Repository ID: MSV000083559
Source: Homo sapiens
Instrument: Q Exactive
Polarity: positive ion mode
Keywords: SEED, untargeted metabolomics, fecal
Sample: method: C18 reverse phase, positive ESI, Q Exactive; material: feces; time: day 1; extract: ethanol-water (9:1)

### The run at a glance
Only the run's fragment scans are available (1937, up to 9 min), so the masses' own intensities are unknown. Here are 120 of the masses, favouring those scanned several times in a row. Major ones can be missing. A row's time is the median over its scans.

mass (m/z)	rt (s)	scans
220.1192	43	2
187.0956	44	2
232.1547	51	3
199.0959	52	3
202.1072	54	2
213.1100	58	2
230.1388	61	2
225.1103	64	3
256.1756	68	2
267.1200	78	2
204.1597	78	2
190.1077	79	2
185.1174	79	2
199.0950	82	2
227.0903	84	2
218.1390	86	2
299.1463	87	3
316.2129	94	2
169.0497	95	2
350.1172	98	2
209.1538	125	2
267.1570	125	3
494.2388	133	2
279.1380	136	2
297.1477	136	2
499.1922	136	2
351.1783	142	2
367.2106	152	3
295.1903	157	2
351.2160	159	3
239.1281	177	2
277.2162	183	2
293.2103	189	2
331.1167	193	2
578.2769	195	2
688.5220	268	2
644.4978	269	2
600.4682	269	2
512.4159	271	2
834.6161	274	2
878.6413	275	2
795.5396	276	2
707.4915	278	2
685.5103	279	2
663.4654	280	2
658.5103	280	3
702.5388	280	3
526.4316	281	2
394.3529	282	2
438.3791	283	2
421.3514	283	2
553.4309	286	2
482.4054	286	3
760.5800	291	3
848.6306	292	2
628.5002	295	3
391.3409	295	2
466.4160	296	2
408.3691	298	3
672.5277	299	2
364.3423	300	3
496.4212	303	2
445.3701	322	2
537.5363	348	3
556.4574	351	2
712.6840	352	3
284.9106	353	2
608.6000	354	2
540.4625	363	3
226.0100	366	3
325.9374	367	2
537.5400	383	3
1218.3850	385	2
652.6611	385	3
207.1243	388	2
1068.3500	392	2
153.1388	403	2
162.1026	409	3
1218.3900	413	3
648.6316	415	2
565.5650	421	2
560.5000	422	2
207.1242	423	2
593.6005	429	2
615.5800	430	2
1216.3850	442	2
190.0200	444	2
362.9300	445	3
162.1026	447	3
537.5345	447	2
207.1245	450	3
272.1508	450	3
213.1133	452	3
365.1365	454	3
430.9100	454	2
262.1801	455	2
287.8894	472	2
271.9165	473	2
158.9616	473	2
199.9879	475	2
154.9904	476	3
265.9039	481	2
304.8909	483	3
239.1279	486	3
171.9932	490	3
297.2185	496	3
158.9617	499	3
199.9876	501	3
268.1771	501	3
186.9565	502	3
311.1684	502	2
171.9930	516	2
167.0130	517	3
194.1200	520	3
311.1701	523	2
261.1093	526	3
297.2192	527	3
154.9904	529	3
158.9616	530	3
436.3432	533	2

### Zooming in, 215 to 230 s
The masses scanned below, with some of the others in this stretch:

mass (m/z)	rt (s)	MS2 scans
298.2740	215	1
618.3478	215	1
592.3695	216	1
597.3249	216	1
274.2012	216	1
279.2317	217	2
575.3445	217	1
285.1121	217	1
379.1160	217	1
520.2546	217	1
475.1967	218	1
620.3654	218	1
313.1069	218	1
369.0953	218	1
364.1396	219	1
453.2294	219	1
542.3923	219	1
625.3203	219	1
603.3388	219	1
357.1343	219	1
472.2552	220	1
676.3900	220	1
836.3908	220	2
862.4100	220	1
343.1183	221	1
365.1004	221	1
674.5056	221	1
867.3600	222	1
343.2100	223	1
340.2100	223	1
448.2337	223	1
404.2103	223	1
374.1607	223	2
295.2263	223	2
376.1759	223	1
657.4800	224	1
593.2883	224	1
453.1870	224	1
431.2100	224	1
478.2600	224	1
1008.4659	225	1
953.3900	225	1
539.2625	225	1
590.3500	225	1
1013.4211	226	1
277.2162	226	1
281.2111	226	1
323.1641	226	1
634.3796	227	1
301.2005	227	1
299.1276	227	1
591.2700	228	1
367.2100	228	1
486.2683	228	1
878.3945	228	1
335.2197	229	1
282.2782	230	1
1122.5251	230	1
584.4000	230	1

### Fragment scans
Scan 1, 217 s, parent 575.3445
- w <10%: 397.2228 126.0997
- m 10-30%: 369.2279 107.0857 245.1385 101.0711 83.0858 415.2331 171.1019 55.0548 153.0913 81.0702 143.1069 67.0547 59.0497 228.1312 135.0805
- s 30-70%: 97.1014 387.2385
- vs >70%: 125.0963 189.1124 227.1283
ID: Tentative composition C29H51O11+.
Peaks:
- 55.0548: C4H7+
- 59.0497: C3H7O+
- 67.0547: C5H7+
- 81.0702: C6H9+
- 83.0858: C6H11+
- 97.1014: C7H13+
- 107.0857: C8H11+
- 125.0963: C8H13O+
- 135.0805: C9H11O+
- 143.1069: C8H15O2+
- 153.0913: C9H13O2+
- 171.1019: C9H15O3+
- 189.1124: C9H17O4+
- 227.1283: C12H19O4+
- 245.1385: C12H21O5+
- 369.2279: C20H33O6+
- 387.2385: C20H35O7+
- 397.2228: C21H33O7+
- 415.2331: C21H35O8+

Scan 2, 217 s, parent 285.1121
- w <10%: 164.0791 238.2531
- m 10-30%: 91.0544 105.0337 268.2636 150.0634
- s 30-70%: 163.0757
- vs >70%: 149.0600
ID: Tentatively 2-(2-phenylacetyl)oxyethyl benzoate, O=C(Cc1ccccc1)OCCOC(=O)c1ccccc1 (C17H16O4, [M+H]+). Class: Benzene and substituted derivatives.
Peaks:
- 91.0544: C7H7+
- 105.0337: C7H5O+
- 149.0600: C9H9O2+
- 163.0757: C10H11O2+
Structure candidates for C17H16O4 [M+H]+, most likely first:
- 2-(2-phenylacetyl)oxyethyl benzoate, O=C(Cc1ccccc1)OCCOC(=O)c1ccccc1 (0.52)
- not listed (0.48)

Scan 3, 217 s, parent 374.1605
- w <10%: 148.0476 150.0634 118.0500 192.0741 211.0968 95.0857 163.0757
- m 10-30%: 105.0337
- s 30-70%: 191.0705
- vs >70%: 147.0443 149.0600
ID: Likely formula C20H20O6 ([M+NH4]+, ion C20H24NO6+).
Peaks:
- 105.0337: C7H5O+
- 147.0443: C9H7O2+
- 149.0600: C9H9O2+
- 191.0705: C11H11O3+
- 211.0968: C11H15O4+

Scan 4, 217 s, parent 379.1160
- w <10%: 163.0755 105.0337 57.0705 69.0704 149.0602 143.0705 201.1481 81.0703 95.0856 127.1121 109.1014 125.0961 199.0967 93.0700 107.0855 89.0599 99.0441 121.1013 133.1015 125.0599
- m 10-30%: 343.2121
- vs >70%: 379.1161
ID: Likely formula C20H20O6 ([M+Na]+, ion C20H20NaO6+). This scan alone may not settle the call.
Peaks:
- 57.0705: C4H9+
- 69.0704: C5H9+
- 81.0703: C6H9+
- 89.0599: C4H9O2+
- 93.0700: C7H9+
- 95.0856: C7H11+
- 99.0441: C5H7O2+
- 105.0337: C7H5O+
- 107.0855: C8H11+
- 109.1014: C8H13+
- 121.1013: C9H13+
- 125.0599: C7H9O2+
- 125.0961: C8H13O+
- 127.1121: C8H15O+
- 133.1015: C10H13+
- 143.0705: C7H11O3+
- 149.0602: C9H9O2+
- 163.0755: C10H11O2+
- 199.0967: C10H15O4+
- 379.1161: C20H20NaO6+ precursor
Structure candidates for C20H20O6 [M+Na]+, most likely first:
- Pluviatilol, COc1cc(C2OCC3C(c4ccc5c(c4)OCO5)OCC23)ccc1O (0.12)
- not listed (0.88)

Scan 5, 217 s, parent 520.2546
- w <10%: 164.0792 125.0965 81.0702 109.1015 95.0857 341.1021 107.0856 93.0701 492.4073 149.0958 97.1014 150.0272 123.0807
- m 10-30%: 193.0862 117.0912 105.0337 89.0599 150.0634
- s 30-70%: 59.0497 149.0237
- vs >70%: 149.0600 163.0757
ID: Tentative composition C27H38NO9+.
Peaks:
- 59.0497: C3H7O+
- 81.0702: C6H9+
- 89.0599: C4H9O2+
- 93.0701: C7H9+
- 95.0857: C7H11+
- 105.0337: C7H5O+
- 107.0856: C8H11+
- 109.1015: C8H13+
- 117.0912: C6H13O2+
- 125.0965: C8H13O+
- 149.0237: C8H5O3+
- 149.0600: C9H9O2+
- 163.0757: C10H11O2+
- 193.0862: C11H13O3+

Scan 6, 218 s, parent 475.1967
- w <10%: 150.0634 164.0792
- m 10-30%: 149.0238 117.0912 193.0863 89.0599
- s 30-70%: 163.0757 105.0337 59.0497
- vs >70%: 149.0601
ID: Tentatively O=C(OCCOCCOCCOCCOCCOC(=O)c1ccccc1)C(=O)c1ccccc1 or a related isomer (C25H30O9, [M+H]+).
Peaks:
- 59.0497: C3H7O+
- 89.0599: C4H9O2+
- 105.0337: C7H5O+
- 117.0912: C6H13O2+
- 149.0238: C8H5O3+
- 149.0601: C9H9O2+
- 163.0757: C10H11O2+
- 193.0863: C11H13O3+
Structure candidates for C25H30O9 [M+H]+, most likely first:
- O=C(OCCOCCOCCOCCOCCOC(=O)c1ccccc1)C(=O)c1ccccc1 (0.16)
- not listed (0.84)

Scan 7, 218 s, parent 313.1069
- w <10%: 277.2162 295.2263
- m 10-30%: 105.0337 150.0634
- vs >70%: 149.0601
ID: Likely formula C18H16O5 ([M+H]+, ion C18H17O5+).
Peaks:
- 105.0337: C7H5O+
- 149.0601: C9H9O2+

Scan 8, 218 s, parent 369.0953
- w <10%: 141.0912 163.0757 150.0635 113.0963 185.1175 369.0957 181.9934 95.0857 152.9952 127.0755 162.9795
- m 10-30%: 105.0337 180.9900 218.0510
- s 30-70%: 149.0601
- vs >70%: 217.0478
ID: Likely formula C18H18O7 ([M+Na]+, ion C18H18NaO7+). This ion alone may not settle the call.
Peaks:
- 95.0857: C7H11+
- 105.0337: C7H5O+
- 113.0963: C7H13O+
- 141.0912: C8H13O2+
- 149.0601: C9H9O2+
- 163.0757: C10H11O2+
- 217.0478: C10H10NaO4+
- 369.0957: C18H18NaO7+ precursor

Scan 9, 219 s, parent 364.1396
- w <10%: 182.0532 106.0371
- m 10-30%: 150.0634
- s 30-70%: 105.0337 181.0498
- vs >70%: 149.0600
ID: Comes out with scan 8, and together they fit one molecule, C18H18O7, as [M+Na]+ there and [M+NH4]+ here. That would make the ion C18H22NO7+.
Peaks:
- 105.0337: C7H5O+
- 149.0600: C9H9O2+
- 181.0498: C9H9O4+

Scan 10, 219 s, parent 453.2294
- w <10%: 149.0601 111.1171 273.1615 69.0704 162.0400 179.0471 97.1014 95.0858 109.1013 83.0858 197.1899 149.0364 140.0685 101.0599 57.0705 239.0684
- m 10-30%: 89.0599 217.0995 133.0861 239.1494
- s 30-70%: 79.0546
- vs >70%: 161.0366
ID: Fragments with one fitting formula: 111.1171 C8H15+, 109.1013 C8H13+, 97.1014 C7H13+, 95.0858 C7H11+, 89.0599 C4H9O2+, 83.0858 C6H11+, 79.0546 C6H7+, 69.0704 C5H9+.

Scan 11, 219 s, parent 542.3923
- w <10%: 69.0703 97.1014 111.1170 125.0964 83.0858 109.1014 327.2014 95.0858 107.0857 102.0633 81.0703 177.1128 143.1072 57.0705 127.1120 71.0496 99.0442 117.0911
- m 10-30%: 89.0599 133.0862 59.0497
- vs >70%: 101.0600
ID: Tentative composition C26H56NO10+. The call may need more than this one scan.
Peaks:
- 57.0705: C4H9+
- 59.0497: C3H7O+
- 69.0703: C5H9+
- 81.0703: C6H9+
- 83.0858: C6H11+
- 89.0599: C4H9O2+
- 95.0858: C7H11+
- 97.1014: C7H13+
- 101.0600: C5H9O2+
- 107.0857: C8H11+
- 109.1014: C8H13+
- 111.1170: C8H15+
- 125.0964: C8H13O+
- 127.1120: C8H15O+
- 133.0862: C6H13O3+
- 143.1072: C8H15O2+
- 177.1128: C8H17O4+
- 327.2014: C14H31O8+

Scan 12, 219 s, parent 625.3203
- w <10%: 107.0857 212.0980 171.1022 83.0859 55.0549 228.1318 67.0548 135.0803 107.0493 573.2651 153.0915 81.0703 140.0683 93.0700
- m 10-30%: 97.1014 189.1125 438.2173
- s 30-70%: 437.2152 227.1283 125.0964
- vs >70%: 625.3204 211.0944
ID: Tentative composition C30H50NaO12+.
Peaks:
- 55.0549: C4H7+
- 67.0548: C5H7+
- 81.0703: C6H9+
- 83.0859: C6H11+
- 93.0700: C7H9+
- 97.1014: C7H13+
- 107.0493: C7H7O+
- 107.0857: C8H11+
- 125.0964: C8H13O+
- 135.0803: C9H11O+
- 153.0915: C9H13O2+
- 171.1022: C9H15O3+
- 189.1125: C9H17O4+
- 211.0944: C9H16NaO4+
- 227.1283: C12H19O4+
- 625.3204: C30H50NaO12+ precursor

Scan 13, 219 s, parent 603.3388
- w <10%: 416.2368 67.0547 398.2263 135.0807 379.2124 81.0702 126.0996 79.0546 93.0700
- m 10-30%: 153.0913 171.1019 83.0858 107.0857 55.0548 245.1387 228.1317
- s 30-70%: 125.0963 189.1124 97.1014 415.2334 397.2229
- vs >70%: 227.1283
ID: Tentative composition C30H51O12+.
Peaks:
- 55.0548: C4H7+
- 67.0547: C5H7+
- 79.0546: C6H7+
- 81.0702: C6H9+
- 83.0858: C6H11+
- 93.0700: C7H9+
- 97.1014: C7H13+
- 107.0857: C8H11+
- 125.0963: C8H13O+
- 135.0807: C9H11O+
- 153.0913: C9H13O2+
- 171.1019: C9H15O3+
- 189.1124: C9H17O4+
- 227.1283: C12H19O4+
- 245.1387: C12H21O5+
- 379.2124: C21H31O6+
- 397.2229: C21H33O7+
- 415.2334: C21H35O8+

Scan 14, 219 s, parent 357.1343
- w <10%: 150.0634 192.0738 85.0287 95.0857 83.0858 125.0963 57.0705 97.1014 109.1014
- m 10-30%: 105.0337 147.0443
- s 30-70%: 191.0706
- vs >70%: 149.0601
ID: Comes out with scan 3, and the two masses fit one molecule, C20H20O6, as [M+NH4]+ there and [M+H]+ here. So this ion is probably C20H21O6+.
Peaks:
- 83.0858: C6H11+
- 85.0287: C4H5O2+
- 95.0857: C7H11+
- 105.0337: C7H5O+
- 125.0963: C8H13O+
- 147.0443: C9H7O2+
- 149.0601: C9H9O2+
- 191.0706: C11H11O3+

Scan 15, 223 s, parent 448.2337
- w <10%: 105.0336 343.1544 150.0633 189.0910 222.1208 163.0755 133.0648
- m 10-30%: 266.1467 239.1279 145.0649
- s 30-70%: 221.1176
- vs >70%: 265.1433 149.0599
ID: Likely formula C24H30O7 ([M+NH4]+, ion C24H34NO7+).
Peaks:
- 105.0336: C7H5O+
- 145.0649: C10H9O+
- 149.0599: C9H9O2+
- 189.0910: C12H13O2+
- 221.1176: C13H17O3+
- 239.1279: C13H19O4+
- 265.1433: C15H21O4+
- 343.1544: C20H23O5+

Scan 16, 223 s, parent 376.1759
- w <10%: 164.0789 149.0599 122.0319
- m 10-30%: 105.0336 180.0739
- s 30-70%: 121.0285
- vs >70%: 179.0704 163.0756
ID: Likely formula C20H22O6 ([M+NH4]+, ion C20H26NO6+). Class: Benzene and substituted derivatives.
Peaks:
- 105.0336: C7H5O+
- 121.0285: C7H5O2+
- 149.0599: C9H9O2+
- 163.0756: C10H11O2+
- 179.0704: C10H11O3+

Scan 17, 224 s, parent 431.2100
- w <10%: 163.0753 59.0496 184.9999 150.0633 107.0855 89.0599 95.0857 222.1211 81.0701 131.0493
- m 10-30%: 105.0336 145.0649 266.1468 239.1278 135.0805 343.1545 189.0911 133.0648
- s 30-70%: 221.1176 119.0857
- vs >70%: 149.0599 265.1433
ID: Comes out with scan 15, and together they fit one molecule, C24H30O7, as [M+NH4]+ there and [M+H]+ here. Going by this scan only: Fragments with one fitting formula: 119.0857 C9H11+, 107.0855 C8H11+, 95.0857 C7H11+, 89.0599 C4H9O2+, 81.0701 C6H9+, 59.0496 C3H7O+.

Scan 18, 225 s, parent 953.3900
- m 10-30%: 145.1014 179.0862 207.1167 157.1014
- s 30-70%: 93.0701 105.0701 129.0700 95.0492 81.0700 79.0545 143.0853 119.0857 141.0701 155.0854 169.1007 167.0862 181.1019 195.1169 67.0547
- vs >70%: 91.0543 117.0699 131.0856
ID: Fragments with one fitting formula: 169.1007 C13H13+, 157.1014 C12H13+, 155.0854 C12H11+, 145.1014 C11H13+, 143.0853 C11H11+, 141.0701 C11H9+, 131.0856 C10H11+, 129.0700 C10H9+, 119.0857 C9H11+, 117.0699 C9H9+, 105.0701 C8H9+, 93.0701 C7H9+, 91.0543 C7H7+, 81.0700 C6H9+, 79.0545 C6H7+, 67.0547 C5H7+.

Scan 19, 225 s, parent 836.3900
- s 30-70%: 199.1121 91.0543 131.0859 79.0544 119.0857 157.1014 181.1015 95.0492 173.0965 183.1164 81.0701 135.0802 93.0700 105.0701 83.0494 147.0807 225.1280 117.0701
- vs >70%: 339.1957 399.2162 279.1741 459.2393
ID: Fragments with one fitting formula: 157.1014 C12H13+, 131.0859 C10H11+, 119.0857 C9H11+, 117.0701 C9H9+, 105.0701 C8H9+, 93.0700 C7H9+, 91.0543 C7H7+, 81.0701 C6H9+, 79.0544 C6H7+.

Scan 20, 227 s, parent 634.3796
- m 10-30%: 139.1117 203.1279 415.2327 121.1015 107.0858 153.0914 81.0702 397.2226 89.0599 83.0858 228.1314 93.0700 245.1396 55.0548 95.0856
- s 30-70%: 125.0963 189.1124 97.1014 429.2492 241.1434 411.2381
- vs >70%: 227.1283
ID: Likely formula C31H52O12 ([M+NH4]+, ion C31H56NO12+).
Peaks:
- 55.0548: C4H7+
- 81.0702: C6H9+
- 83.0858: C6H11+
- 89.0599: C4H9O2+
- 93.0700: C7H9+
- 95.0856: C7H11+
- 97.1014: C7H13+
- 107.0858: C8H11+
- 121.1015: C9H13+
- 125.0963: C8H13O+
- 139.1117: C9H15O+
- 153.0914: C9H13O2+
- 189.1124: C9H17O4+
- 203.1279: C10H19O4+
- 227.1283: C12H19O4+
- 241.1434: C13H21O4+
- 245.1396: C12H21O5+
- 397.2226: C21H33O7+
- 411.2381: C22H35O7+
- 415.2327: C21H35O8+
- 429.2492: C22H37O8+

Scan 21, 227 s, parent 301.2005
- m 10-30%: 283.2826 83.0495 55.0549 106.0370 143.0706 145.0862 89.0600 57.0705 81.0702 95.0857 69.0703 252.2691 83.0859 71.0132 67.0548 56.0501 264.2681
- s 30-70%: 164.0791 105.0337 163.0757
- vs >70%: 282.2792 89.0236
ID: Tentative composition C16H29O5+. This ion alone may not settle the call.
Peaks:
- 55.0549: C4H7+
- 57.0705: C4H9+
- 67.0548: C5H7+
- 69.0703: C5H9+
- 71.0132: C3H3O2+
- 81.0702: C6H9+
- 83.0495: C5H7O+
- 83.0859: C6H11+
- 89.0236: C3H5O3+
- 89.0600: C4H9O2+
- 95.0857: C7H11+
- 105.0337: C7H5O+
- 143.0706: C7H11O3+
- 145.0862: C7H13O3+
- 163.0757: C10H11O2+

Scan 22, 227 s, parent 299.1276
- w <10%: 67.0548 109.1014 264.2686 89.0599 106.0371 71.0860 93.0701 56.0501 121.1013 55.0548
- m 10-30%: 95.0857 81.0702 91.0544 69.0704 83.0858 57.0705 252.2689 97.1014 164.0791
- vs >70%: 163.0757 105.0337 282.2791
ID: Likely formula C18H18O4 ([M+H]+, ion C18H19O4+). This scan alone may not settle the call.
Peaks:
- 55.0548: C4H7+
- 57.0705: C4H9+
- 67.0548: C5H7+
- 69.0704: C5H9+
- 71.0860: C5H11+
- 81.0702: C6H9+
- 83.0858: C6H11+
- 91.0544: C7H7+
- 93.0701: C7H9+
- 95.0857: C7H11+
- 97.1014: C7H13+
- 105.0337: C7H5O+
- 109.1014: C8H13+
- 121.1013: C9H13+
- 163.0757: C10H11O2+

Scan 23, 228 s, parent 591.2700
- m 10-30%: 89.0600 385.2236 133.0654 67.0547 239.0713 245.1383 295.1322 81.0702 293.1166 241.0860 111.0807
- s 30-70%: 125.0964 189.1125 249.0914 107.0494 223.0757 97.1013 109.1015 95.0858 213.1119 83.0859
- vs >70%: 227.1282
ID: Fragments with one fitting formula: 109.1015 C8H13+, 97.1013 C7H13+, 95.0858 C7H11+, 89.0600 C4H9O2+, 83.0859 C6H11+, 81.0702 C6H9+, 67.0547 C5H7+. Tentative formulas, best first: C33H39N2O8+ 0.20.

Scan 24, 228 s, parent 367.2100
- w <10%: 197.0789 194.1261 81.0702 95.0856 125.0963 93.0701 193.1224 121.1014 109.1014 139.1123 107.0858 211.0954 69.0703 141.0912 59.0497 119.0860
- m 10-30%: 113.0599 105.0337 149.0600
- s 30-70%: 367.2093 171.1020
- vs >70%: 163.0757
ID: Likely formula C18H32O6 ([M+Na]+, ion C18H32NaO6+).
Peaks:
- 69.0703: C5H9+
- 81.0702: C6H9+
- 93.0701: C7H9+
- 95.0856: C7H11+
- 105.0337: C7H5O+
- 107.0858: C8H11+
- 109.1014: C8H13+
- 113.0599: C6H9O2+
- 121.1014: C9H13+
- 125.0963: C8H13O+
- 139.1123: C9H15O+
- 149.0600: C9H9O2+
- 163.0757: C10H11O2+
- 171.1020: C9H15O3+
- 193.1224: C12H17O2+
- 197.0789: C8H14NaO4+
- 367.2093: C18H32NaO6+ precursor

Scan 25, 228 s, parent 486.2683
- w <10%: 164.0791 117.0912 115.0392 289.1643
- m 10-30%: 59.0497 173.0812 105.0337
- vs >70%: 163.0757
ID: Likely formula C24H36O9 ([M+NH4]+, ion C24H40NO9+).
Peaks:
- 59.0497: C3H7O+
- 105.0337: C7H5O+
- 115.0392: C5H7O3+
- 117.0912: C6H13O2+
- 163.0757: C10H11O2+
- 173.0812: C8H13O4+
- 289.1643: C14H25O6+

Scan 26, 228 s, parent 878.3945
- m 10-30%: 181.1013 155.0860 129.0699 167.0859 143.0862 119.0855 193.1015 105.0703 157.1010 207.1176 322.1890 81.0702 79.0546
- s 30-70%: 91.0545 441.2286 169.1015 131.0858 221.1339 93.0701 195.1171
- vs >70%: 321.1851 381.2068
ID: Fragments with one fitting formula: 169.1015 C13H13+, 157.1010 C12H13+, 155.0860 C12H11+, 143.0862 C11H11+, 131.0858 C10H11+, 129.0699 C10H9+, 119.0855 C9H11+, 105.0703 C8H9+, 93.0701 C7H9+, 91.0545 C7H7+, 81.0702 C6H9+, 79.0546 C6H7+.

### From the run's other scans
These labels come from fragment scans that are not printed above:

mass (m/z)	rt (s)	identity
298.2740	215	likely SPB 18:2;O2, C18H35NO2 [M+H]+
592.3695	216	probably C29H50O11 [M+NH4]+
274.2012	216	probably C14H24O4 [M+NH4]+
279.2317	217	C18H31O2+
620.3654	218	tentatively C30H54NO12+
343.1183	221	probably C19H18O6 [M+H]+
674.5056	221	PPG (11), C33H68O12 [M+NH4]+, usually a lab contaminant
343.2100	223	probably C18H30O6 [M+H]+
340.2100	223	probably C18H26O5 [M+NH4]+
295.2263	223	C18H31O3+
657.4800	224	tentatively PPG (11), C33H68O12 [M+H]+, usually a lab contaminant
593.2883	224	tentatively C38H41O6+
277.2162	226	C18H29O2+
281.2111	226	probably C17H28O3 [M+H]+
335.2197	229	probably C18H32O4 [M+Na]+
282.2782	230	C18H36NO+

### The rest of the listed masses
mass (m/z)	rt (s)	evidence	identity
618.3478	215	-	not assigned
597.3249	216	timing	probably [M+Na]+ of the molecule that gives 592.3695 (C29H50O11)
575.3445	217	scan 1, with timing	probably [M+H]+ of the molecule that gives 592.3695 (C29H50O11)
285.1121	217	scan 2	tentatively 2-(2-phenylacetyl)oxyethyl benzoate, C17H16O4 [M+H]+
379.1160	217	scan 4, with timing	probably [M+Na]+ of the molecule that gives 357.1343 (C20H20O6)
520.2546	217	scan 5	tentatively C27H38NO9+
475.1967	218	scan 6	tentatively O=C(OCCOCCOCCOCCOCCOC(=O)c1ccccc1)C(=O)c1ccccc1 or an isomer, C25H30O9 [M+H]+, usually a lab contaminant
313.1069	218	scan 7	probably C18H16O5 [M+H]+
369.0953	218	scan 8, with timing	probably [M+Na]+ of the molecule that gives 364.1396 (C18H18O7)
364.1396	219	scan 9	probably C18H18O7 [M+NH4]+
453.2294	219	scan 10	not assigned
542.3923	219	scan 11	tentatively C26H56NO10+
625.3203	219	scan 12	tentatively C30H50NaO12+
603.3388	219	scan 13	tentatively C30H51O12+
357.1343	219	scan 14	probably C20H20O6 [M+H]+
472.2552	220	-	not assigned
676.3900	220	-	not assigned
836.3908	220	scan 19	not assigned
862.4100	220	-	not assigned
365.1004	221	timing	probably [M+Na]+ of the molecule that gives 343.1183 (C19H18O6)
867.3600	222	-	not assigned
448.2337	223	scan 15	probably C24H30O7 [M+NH4]+
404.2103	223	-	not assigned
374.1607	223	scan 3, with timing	probably [M+NH4]+ of the molecule that gives 357.1343 (C20H20O6)
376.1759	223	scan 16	probably C20H22O6 [M+NH4]+
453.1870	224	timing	probably [M+Na]+ of the molecule that gives 448.2337 (C24H30O7)
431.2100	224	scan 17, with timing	probably [M+H]+ of the molecule that gives 448.2337 (C24H30O7)
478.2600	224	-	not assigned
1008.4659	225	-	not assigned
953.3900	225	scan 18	not assigned
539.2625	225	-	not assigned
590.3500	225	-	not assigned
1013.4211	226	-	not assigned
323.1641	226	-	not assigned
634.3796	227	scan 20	probably C31H52O12 [M+NH4]+
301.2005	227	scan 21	tentatively C16H29O5+
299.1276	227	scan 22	probably C18H18O4 [M+H]+
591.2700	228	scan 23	not assigned
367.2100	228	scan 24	probably C18H32O6 [M+Na]+
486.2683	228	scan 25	probably C24H36O9 [M+NH4]+
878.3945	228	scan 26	not assigned
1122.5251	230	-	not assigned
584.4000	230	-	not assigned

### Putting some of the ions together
- At 216 s, 3 masses probably come from one molecule, C29H50O11: 592.3695 [M+NH4]+, 575.3445 [M+H]+ and 597.3249 [M+Na]+.
- At 219 s, 2 masses probably come from one molecule, C18H18O7: 364.1396 [M+NH4]+ and 369.0953 [M+Na]+.
- At 219 s, 3 masses probably come from one molecule, C20H20O6: 357.1343 [M+H]+, 379.1160 [M+Na]+ and 374.1607 [M+NH4]+.
- At 221 s, 2 masses probably come from one molecule, C19H18O6: 343.1183 [M+H]+ and 365.1004 [M+Na]+.
- At 223 s, 3 masses probably come from one molecule, C24H30O7: 448.2337 [M+NH4]+, 431.2100 [M+H]+ and 453.1870 [M+Na]+.